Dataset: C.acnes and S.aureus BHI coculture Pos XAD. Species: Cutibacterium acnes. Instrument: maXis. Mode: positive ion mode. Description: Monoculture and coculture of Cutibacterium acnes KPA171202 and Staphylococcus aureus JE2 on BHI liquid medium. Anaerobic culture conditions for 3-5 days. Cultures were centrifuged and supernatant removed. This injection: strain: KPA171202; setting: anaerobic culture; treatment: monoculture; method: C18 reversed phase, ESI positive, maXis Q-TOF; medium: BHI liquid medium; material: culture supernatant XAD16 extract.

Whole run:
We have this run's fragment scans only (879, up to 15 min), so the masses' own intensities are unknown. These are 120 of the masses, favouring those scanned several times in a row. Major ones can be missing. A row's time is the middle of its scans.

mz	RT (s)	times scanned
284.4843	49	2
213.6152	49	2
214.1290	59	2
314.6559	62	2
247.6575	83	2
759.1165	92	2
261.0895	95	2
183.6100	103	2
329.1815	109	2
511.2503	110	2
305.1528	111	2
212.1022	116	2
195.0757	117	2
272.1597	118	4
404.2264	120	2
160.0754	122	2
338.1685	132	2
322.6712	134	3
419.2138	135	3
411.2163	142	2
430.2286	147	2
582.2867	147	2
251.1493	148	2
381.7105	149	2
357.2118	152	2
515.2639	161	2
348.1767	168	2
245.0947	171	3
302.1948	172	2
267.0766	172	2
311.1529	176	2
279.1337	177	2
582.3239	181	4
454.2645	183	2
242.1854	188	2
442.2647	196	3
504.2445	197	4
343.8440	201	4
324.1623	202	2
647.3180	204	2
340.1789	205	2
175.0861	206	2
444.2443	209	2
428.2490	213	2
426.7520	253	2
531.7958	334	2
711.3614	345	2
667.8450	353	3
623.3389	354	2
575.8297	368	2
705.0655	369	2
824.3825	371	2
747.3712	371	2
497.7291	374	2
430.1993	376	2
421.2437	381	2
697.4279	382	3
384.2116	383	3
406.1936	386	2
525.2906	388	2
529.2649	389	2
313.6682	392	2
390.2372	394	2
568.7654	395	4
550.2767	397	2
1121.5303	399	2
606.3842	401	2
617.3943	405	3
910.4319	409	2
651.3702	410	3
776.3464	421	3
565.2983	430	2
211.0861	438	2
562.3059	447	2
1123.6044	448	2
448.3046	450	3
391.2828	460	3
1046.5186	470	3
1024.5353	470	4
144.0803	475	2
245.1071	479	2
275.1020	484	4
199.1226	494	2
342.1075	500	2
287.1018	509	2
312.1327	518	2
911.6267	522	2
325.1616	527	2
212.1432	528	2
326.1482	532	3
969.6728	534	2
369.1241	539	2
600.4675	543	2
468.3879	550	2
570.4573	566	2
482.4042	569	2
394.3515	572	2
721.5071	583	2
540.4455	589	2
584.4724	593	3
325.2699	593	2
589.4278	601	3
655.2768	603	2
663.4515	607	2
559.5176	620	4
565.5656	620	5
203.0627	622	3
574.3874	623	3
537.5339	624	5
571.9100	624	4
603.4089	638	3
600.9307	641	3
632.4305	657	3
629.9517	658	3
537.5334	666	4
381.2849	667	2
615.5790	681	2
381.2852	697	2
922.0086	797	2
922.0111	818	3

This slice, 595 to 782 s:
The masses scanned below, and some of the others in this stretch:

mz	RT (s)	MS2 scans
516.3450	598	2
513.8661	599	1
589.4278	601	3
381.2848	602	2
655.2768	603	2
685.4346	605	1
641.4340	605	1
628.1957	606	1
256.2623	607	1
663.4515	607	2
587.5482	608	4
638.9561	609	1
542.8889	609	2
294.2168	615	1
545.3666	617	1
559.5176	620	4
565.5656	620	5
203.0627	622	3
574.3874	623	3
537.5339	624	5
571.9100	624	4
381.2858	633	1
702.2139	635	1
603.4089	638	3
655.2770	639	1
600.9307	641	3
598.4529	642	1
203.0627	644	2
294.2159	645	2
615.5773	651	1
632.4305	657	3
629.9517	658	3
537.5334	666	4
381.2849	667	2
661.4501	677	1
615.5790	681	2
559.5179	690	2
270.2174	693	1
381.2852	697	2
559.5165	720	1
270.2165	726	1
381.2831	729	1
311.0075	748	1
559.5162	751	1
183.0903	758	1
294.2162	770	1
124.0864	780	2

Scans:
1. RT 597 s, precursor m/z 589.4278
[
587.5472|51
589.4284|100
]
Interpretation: Ion formula probably C30H62NaO9+. This ion alone may not settle the call.

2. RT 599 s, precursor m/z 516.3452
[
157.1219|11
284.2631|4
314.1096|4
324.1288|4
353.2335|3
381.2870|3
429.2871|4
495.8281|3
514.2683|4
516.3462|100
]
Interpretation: By mass alone: 157.1219 C9H17O2+.

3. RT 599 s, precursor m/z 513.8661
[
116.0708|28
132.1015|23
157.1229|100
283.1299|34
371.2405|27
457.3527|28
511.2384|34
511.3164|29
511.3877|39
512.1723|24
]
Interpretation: By mass alone: 132.1015 C6H14NO2+, 116.0708 C5H10NO2+.

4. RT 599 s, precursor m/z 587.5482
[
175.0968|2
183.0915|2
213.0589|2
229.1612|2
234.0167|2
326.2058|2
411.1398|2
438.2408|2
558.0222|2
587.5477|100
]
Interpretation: Ion formula C36H72N2NaO2+; adduct and structure open. This ion alone may not settle the call.

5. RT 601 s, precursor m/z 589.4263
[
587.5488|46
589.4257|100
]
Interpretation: Ion formula probably C30H62NaO9+. This ion alone may not settle the call.

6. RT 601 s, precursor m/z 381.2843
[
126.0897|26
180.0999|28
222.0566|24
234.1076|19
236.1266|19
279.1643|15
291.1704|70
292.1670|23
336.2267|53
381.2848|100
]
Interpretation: Ion C20H37N4O3+, likely [M+H]+ of C20H36N4O3; structure open.

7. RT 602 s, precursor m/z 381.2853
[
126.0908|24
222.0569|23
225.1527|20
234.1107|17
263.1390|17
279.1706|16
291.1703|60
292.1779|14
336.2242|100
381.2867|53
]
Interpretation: By mass alone: 126.0908 C7H12NO+.

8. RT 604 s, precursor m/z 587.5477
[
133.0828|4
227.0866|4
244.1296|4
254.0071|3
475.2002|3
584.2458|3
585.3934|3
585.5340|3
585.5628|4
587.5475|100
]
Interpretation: Ion formula C36H72N2NaO2+; adduct and structure open. This ion alone may not settle the call.

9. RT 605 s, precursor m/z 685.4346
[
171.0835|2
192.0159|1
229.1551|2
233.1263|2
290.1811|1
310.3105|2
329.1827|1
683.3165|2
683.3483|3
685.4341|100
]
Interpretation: Ion formula C42H63NaO4P+; adduct and structure open. This ion alone may not settle the call.

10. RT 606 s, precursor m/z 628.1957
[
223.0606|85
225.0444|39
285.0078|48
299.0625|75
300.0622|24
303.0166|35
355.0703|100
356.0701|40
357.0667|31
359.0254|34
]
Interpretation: Reads as siloxane background ion. (p = 0.95)

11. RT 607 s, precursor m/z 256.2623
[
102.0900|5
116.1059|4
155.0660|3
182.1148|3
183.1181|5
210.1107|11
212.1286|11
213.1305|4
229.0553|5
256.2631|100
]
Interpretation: Ion formula C16H34NO+; adduct and structure open. This scan alone may not settle the call.

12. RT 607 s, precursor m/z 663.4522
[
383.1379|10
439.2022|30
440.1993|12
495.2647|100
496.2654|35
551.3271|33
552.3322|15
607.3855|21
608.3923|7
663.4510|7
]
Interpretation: Likely Tris(2,4-di-tert-butylphenyl)phosphate, CC(C)(C)c1ccc(OP(=O)(Oc2ccc(C(C)(C)C)cc2C(C)(C)C)Oc2ccc(C(C)(C)C)cc2C(C)(C)C)c(C(C)(C)C)c1 (C42H63O4P, [M+H]+). (p = 0.82). Class: Organic phosphoric acids and derivatives.
Structure candidates for C42H63O4P [M+H]+, most likely first: Tris(2,4-di-tert-butylphenyl)phosphate, CC(C)(C)c1ccc(OP(=O)(Oc2ccc(C(C)(C)C)cc2C(C)(C)C)Oc2ccc(C(C)(C)C)cc2C(C)(C)C)c(C(C)(C)C)c1: 0.82; other: 0.18
Annotated peaks: m/z 439.2022 C26H32O4P+; m/z 495.2647 C30H40O4P+; m/z 551.3271 C34H48O4P+; m/z 663.4510 C42H64O4P+ precursor

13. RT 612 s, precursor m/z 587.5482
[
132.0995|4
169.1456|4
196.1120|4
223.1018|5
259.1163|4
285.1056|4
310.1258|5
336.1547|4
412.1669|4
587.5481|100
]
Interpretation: Ion formula C36H72N2NaO2+; adduct and structure open. This ion alone may not settle the call.

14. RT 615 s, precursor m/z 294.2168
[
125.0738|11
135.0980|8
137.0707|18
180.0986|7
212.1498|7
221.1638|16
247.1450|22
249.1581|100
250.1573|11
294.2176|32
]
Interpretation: Precursor loses C2H7N to 249.1581. By mass alone: 137.0707 C7H9N2O+.

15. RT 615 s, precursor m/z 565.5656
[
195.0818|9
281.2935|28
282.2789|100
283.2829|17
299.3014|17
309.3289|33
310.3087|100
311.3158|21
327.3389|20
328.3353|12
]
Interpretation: [M+H]+ of C36H72N2O2; probably N-[2-(hexadecanoylamino)ethyl]octadecanamide, CCCCCCCCCCCCCCCCCC(=O)NCCNC(=O)CCCCCCCCCCCCCCC or a near isomer. (p = 0.74). Class: Fatty Acyls. This scan alone may not settle the call.
Annotated peaks: m/z 281.2935 C18H37N2+; m/z 282.2789 C18H36NO+; m/z 310.3087 C20H40NO+

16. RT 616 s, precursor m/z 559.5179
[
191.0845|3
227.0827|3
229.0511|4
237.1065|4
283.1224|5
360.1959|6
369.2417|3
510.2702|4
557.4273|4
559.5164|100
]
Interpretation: Ion formula C34H68N2NaO2+; adduct and structure open. This ion alone may not settle the call.

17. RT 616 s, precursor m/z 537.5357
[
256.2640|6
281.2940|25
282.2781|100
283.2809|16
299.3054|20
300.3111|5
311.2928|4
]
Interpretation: [M+H]+ of C34H68N2O2; a weak lead is N-[2-(hexadecanoylamino)ethyl]hexadecanamide, CCCCCCCCCCCCCCCC(=O)NCCNC(=O)CCCCCCCCCCCCCCC or something close to it. (p = 0.65). Class: Fatty Acyls.
Annotated peaks: m/z 281.2940 C18H37N2+; m/z 282.2781 C18H36NO+; m/z 299.3054 C18H39N2O+; m/z 311.2928 C20H39O2+

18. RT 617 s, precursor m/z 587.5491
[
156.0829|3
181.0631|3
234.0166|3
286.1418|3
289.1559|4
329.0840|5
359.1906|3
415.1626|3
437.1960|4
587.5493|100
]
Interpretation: Ion formula probably C36H72N2NaO2+. This ion alone may not settle the call.

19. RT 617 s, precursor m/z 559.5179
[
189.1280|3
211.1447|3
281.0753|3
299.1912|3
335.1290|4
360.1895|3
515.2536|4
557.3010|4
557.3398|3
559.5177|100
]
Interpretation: Comes out with scan 17, and together they fit one molecule, C34H68N2O2, as [M+H]+ there and [M+Na]+ here. That would make the ion C34H68N2NaO2+.

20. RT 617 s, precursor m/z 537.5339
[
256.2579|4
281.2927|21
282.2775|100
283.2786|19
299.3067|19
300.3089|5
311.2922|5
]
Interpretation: [M+H]+ of C34H68N2O2; a weak lead is N-[2-(hexadecanoylamino)ethyl]hexadecanamide, CCCCCCCCCCCCCCCC(=O)NCCNC(=O)CCCCCCCCCCCCCCC or something close to it. This scan alone may not settle the call. (p = 0.59).
Annotated peaks: m/z 282.2775 C18H36NO+

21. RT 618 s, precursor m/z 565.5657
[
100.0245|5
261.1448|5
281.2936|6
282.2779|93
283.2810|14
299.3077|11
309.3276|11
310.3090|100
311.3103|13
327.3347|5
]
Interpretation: [M+H]+ of C36H72N2O2; a weak lead is N-[2-(hexadecanoylamino)ethyl]octadecanamide, CCCCCCCCCCCCCCCCCC(=O)NCCNC(=O)CCCCCCCCCCCCCCC or something close to it. This scan alone may not settle the call. (p = 0.60).
Annotated peaks: m/z 281.2936 C18H37N2+; m/z 282.2779 C18H36NO+; m/z 310.3090 C20H40NO+

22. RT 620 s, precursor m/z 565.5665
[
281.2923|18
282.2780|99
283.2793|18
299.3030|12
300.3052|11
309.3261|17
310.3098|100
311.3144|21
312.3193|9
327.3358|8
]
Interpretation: [M+H]+ of C36H72N2O2; a weak lead is N-[2-(hexadecanoylamino)ethyl]octadecanamide, CCCCCCCCCCCCCCCCCC(=O)NCCNC(=O)CCCCCCCCCCCCCCC or something close to it. This scan alone may not settle the call. (p = 0.68).
Annotated peaks: m/z 282.2780 C18H36NO+; m/z 309.3261 C20H41N2+; m/z 310.3098 C20H40NO+; m/z 327.3358 C20H43N2O+

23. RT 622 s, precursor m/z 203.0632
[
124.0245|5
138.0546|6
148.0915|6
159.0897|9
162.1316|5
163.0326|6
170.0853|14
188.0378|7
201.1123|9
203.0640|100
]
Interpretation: Ion formula C11H11N2S+; adduct and structure open. This scan alone may not settle the call.

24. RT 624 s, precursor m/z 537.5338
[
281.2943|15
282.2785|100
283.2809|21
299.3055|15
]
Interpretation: [M+H]+ of C34H68N2O2; a weak lead is N-[2-(hexadecanoylamino)ethyl]hexadecanamide, CCCCCCCCCCCCCCCC(=O)NCCNC(=O)CCCCCCCCCCCCCCC or something close to it. (p = 0.68). Class: Fatty Acyls.
Annotated peaks: m/z 281.2943 C18H37N2+; m/z 282.2785 C18H36NO+; m/z 299.3055 C18H39N2O+

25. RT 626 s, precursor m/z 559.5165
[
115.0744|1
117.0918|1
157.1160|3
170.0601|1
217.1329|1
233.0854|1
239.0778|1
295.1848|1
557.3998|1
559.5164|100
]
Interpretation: Appears at about the same time as scan 17, and the two masses fit one molecule, C34H68N2O2, as [M+H]+ there and [M+Na]+ here. The ion is then C34H68N2NaO2+.

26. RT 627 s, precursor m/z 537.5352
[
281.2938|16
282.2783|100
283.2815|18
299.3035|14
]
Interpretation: [M+H]+ of C34H68N2O2; a weak lead is N-[2-(hexadecanoylamino)ethyl]hexadecanamide, CCCCCCCCCCCCCCCC(=O)NCCNC(=O)CCCCCCCCCCCCCCC or something close to it. (p = 0.68). Class: Fatty Acyls.
Annotated peaks: m/z 281.2938 C18H37N2+; m/z 282.2783 C18H36NO+

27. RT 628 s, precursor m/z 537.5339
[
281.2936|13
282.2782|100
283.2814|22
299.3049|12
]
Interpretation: [M+H]+ of C34H68N2O2; a weak lead is N-[2-(hexadecanoylamino)ethyl]hexadecanamide, CCCCCCCCCCCCCCCC(=O)NCCNC(=O)CCCCCCCCCCCCCCC or something close to it. (p = 0.68).
Annotated peaks: m/z 281.2936 C18H37N2+; m/z 282.2782 C18H36NO+; m/z 299.3049 C18H39N2O+

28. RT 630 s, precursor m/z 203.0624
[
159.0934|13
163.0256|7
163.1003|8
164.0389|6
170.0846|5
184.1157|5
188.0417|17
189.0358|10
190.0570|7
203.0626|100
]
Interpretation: Ion formula C11H11N2S+; adduct and structure open. This scan alone may not settle the call.

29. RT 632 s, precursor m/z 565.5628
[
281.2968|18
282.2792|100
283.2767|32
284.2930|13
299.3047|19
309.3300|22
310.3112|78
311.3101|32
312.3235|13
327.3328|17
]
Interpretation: Ion formula C36H73N2O2+; adduct and structure open. This scan alone may not settle the call.

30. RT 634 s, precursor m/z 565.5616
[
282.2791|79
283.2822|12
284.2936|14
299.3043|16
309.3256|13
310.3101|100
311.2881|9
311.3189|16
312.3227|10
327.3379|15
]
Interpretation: [M+H]+ of C36H72N2O2; probably N-[2-(hexadecanoylamino)ethyl]octadecanamide, CCCCCCCCCCCCCCCCCC(=O)NCCNC(=O)CCCCCCCCCCCCCCC or a near isomer. (p = 0.75). Class: Fatty Acyls.
Annotated peaks: m/z 282.2791 C18H36NO+; m/z 284.2936 C18H38NO+; m/z 299.3043 C18H39N2O+; m/z 309.3256 C20H41N2+; m/z 310.3101 C20H40NO+

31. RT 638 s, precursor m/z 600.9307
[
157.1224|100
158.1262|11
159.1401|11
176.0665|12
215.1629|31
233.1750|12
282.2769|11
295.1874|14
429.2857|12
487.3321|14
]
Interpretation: By mass alone: 157.1224 C9H17O2+.

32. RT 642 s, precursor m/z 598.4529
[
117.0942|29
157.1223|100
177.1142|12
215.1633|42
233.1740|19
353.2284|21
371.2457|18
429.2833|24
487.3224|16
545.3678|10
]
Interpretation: Ion formula probably C30H64NO10+. (p = 0.56).
Annotated peaks: m/z 157.1223 C9H17O2+; m/z 177.1142 C11H15NO+•; m/z 215.1633 C12H23O3+; m/z 233.1740 C12H25O4+

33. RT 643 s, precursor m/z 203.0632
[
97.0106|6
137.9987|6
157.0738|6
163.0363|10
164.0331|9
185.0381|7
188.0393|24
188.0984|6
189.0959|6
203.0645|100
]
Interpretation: Ion formula probably C11H11N2S+.

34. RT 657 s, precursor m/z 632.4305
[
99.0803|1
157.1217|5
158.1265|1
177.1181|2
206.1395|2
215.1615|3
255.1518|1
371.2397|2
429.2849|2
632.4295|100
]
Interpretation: By mass alone: 157.1217 C9H17O2+, 99.0803 C6H11O+.

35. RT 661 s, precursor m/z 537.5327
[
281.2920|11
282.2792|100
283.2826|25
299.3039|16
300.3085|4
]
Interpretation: [M+H]+ of C34H68N2O2; a weak lead is N-[2-(hexadecanoylamino)ethyl]hexadecanamide, CCCCCCCCCCCCCCCC(=O)NCCNC(=O)CCCCCCCCCCCCCCC or something close to it. This scan alone may not settle the call. (p = 0.65).
Annotated peaks: m/z 282.2792 C18H36NO+; m/z 299.3039 C18H39N2O+

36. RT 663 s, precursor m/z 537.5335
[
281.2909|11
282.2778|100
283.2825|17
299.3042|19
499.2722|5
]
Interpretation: [M+H]+ of C34H68N2O2; a weak lead is N-[2-(hexadecanoylamino)ethyl]hexadecanamide, CCCCCCCCCCCCCCCC(=O)NCCNC(=O)CCCCCCCCCCCCCCC or something close to it. This scan alone may not settle the call. (p = 0.70).
Annotated peaks: m/z 282.2778 C18H36NO+; m/z 299.3042 C18H39N2O+

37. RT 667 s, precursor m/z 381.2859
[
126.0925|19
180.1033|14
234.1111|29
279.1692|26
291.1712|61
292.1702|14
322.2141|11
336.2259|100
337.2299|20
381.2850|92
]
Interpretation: Ion formula probably C20H37N4O3+. This scan alone may not settle the call.

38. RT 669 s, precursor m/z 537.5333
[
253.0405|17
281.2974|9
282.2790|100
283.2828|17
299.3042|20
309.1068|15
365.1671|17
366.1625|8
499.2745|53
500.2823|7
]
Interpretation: [M+H]+ of C34H68N2O2; probably N-[2-(hexadecanoylamino)ethyl]hexadecanamide, CCCCCCCCCCCCCCCC(=O)NCCNC(=O)CCCCCCCCCCCCCCC or a near isomer. (p = 0.72).
Annotated peaks: m/z 282.2790 C18H36NO+; m/z 299.3042 C18H39N2O+

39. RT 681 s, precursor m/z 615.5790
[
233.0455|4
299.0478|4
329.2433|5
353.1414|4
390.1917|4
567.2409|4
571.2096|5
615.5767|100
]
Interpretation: Ion formula probably C38H76N2NaO2+. This ion alone may not settle the call.

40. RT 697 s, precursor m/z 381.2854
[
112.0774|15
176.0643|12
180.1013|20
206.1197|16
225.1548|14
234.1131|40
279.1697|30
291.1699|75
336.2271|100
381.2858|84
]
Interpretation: Ion formula probably C20H37N4O3+. This scan alone may not settle the call.

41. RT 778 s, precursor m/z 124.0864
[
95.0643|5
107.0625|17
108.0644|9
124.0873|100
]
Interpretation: Ion C6H10N3+, likely [M+H]+ of C6H9N3; structure open.

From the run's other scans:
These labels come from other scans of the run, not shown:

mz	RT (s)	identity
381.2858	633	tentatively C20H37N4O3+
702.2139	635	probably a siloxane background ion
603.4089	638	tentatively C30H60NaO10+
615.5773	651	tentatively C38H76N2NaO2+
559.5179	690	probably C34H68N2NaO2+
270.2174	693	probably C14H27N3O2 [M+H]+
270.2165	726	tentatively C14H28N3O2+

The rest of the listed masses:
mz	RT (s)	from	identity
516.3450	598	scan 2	not assigned
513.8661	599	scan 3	not assigned
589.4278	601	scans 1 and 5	tentatively C30H62NaO9+
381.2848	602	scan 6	probably C20H36N4O3 [M+H]+
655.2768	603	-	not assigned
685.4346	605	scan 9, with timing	probably [M+Na]+ of the molecule that gives 663.4515 (likely Tris(2,4-di-tert-butylphenyl)phosphate), usually a lab contaminant
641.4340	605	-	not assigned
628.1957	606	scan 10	probably a siloxane background ion
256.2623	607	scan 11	probably C16H34NO+
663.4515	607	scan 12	likely Tris(2,4-di-tert-butylphenyl)phosphate, C42H63O4P [M+H]+, usually a lab contaminant
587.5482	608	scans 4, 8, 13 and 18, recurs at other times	probably C36H72N2NaO2+ (perhaps background, or a peak's tail)
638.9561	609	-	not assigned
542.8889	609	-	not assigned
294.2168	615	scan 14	not assigned
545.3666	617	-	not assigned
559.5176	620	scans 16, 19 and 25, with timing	probably [M+Na]+ of the molecule that gives 537.5339 (tentatively N-[2-(hexadecanoylamino)ethyl]hexadecanamide or an isomer), usually a lab contaminant
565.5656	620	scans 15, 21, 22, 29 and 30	likely N-[2-(hexadecanoylamino)ethyl]octadecanamide or an isomer, C36H72N2O2 [M+H]+, usually a lab contaminant
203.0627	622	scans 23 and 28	probably C11H11N2S+
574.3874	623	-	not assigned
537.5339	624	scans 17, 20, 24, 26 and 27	tentatively N-[2-(hexadecanoylamino)ethyl]hexadecanamide or an isomer, C34H68N2O2 [M+H]+, usually a lab contaminant
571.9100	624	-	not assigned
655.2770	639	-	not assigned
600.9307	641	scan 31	not assigned
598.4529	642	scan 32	tentatively C30H64NO10+
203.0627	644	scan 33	tentatively C11H11N2S+
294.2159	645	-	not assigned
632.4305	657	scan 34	not assigned
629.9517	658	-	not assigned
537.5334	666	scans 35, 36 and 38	likely N-[2-(hexadecanoylamino)ethyl]hexadecanamide or an isomer, C34H68N2O2 [M+H]+, usually a lab contaminant
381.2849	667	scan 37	tentatively C20H37N4O3+
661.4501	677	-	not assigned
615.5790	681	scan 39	tentatively C38H76N2NaO2+
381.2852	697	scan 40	tentatively C20H37N4O3+
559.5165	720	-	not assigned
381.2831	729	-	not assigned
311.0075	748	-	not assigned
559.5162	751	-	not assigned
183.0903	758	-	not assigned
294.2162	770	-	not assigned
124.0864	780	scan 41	probably C6H9N3 [M+H]+

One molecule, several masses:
- At 607 s, 2 masses probably come from one molecule, likely Tris(2,4-di-tert-butylphenyl)phosphate (C42H63O4P), usually a lab contaminant: 663.4515 [M+H]+ and 685.4346 [M+Na]+.
- At 624 s, 2 masses probably come from one molecule, tentatively N-[2-(hexadecanoylamino)ethyl]hexadecanamide or an isomer (C34H68N2O2), usually a lab contaminant: 537.5339 [M+H]+ and 559.5176 [M+Na]+.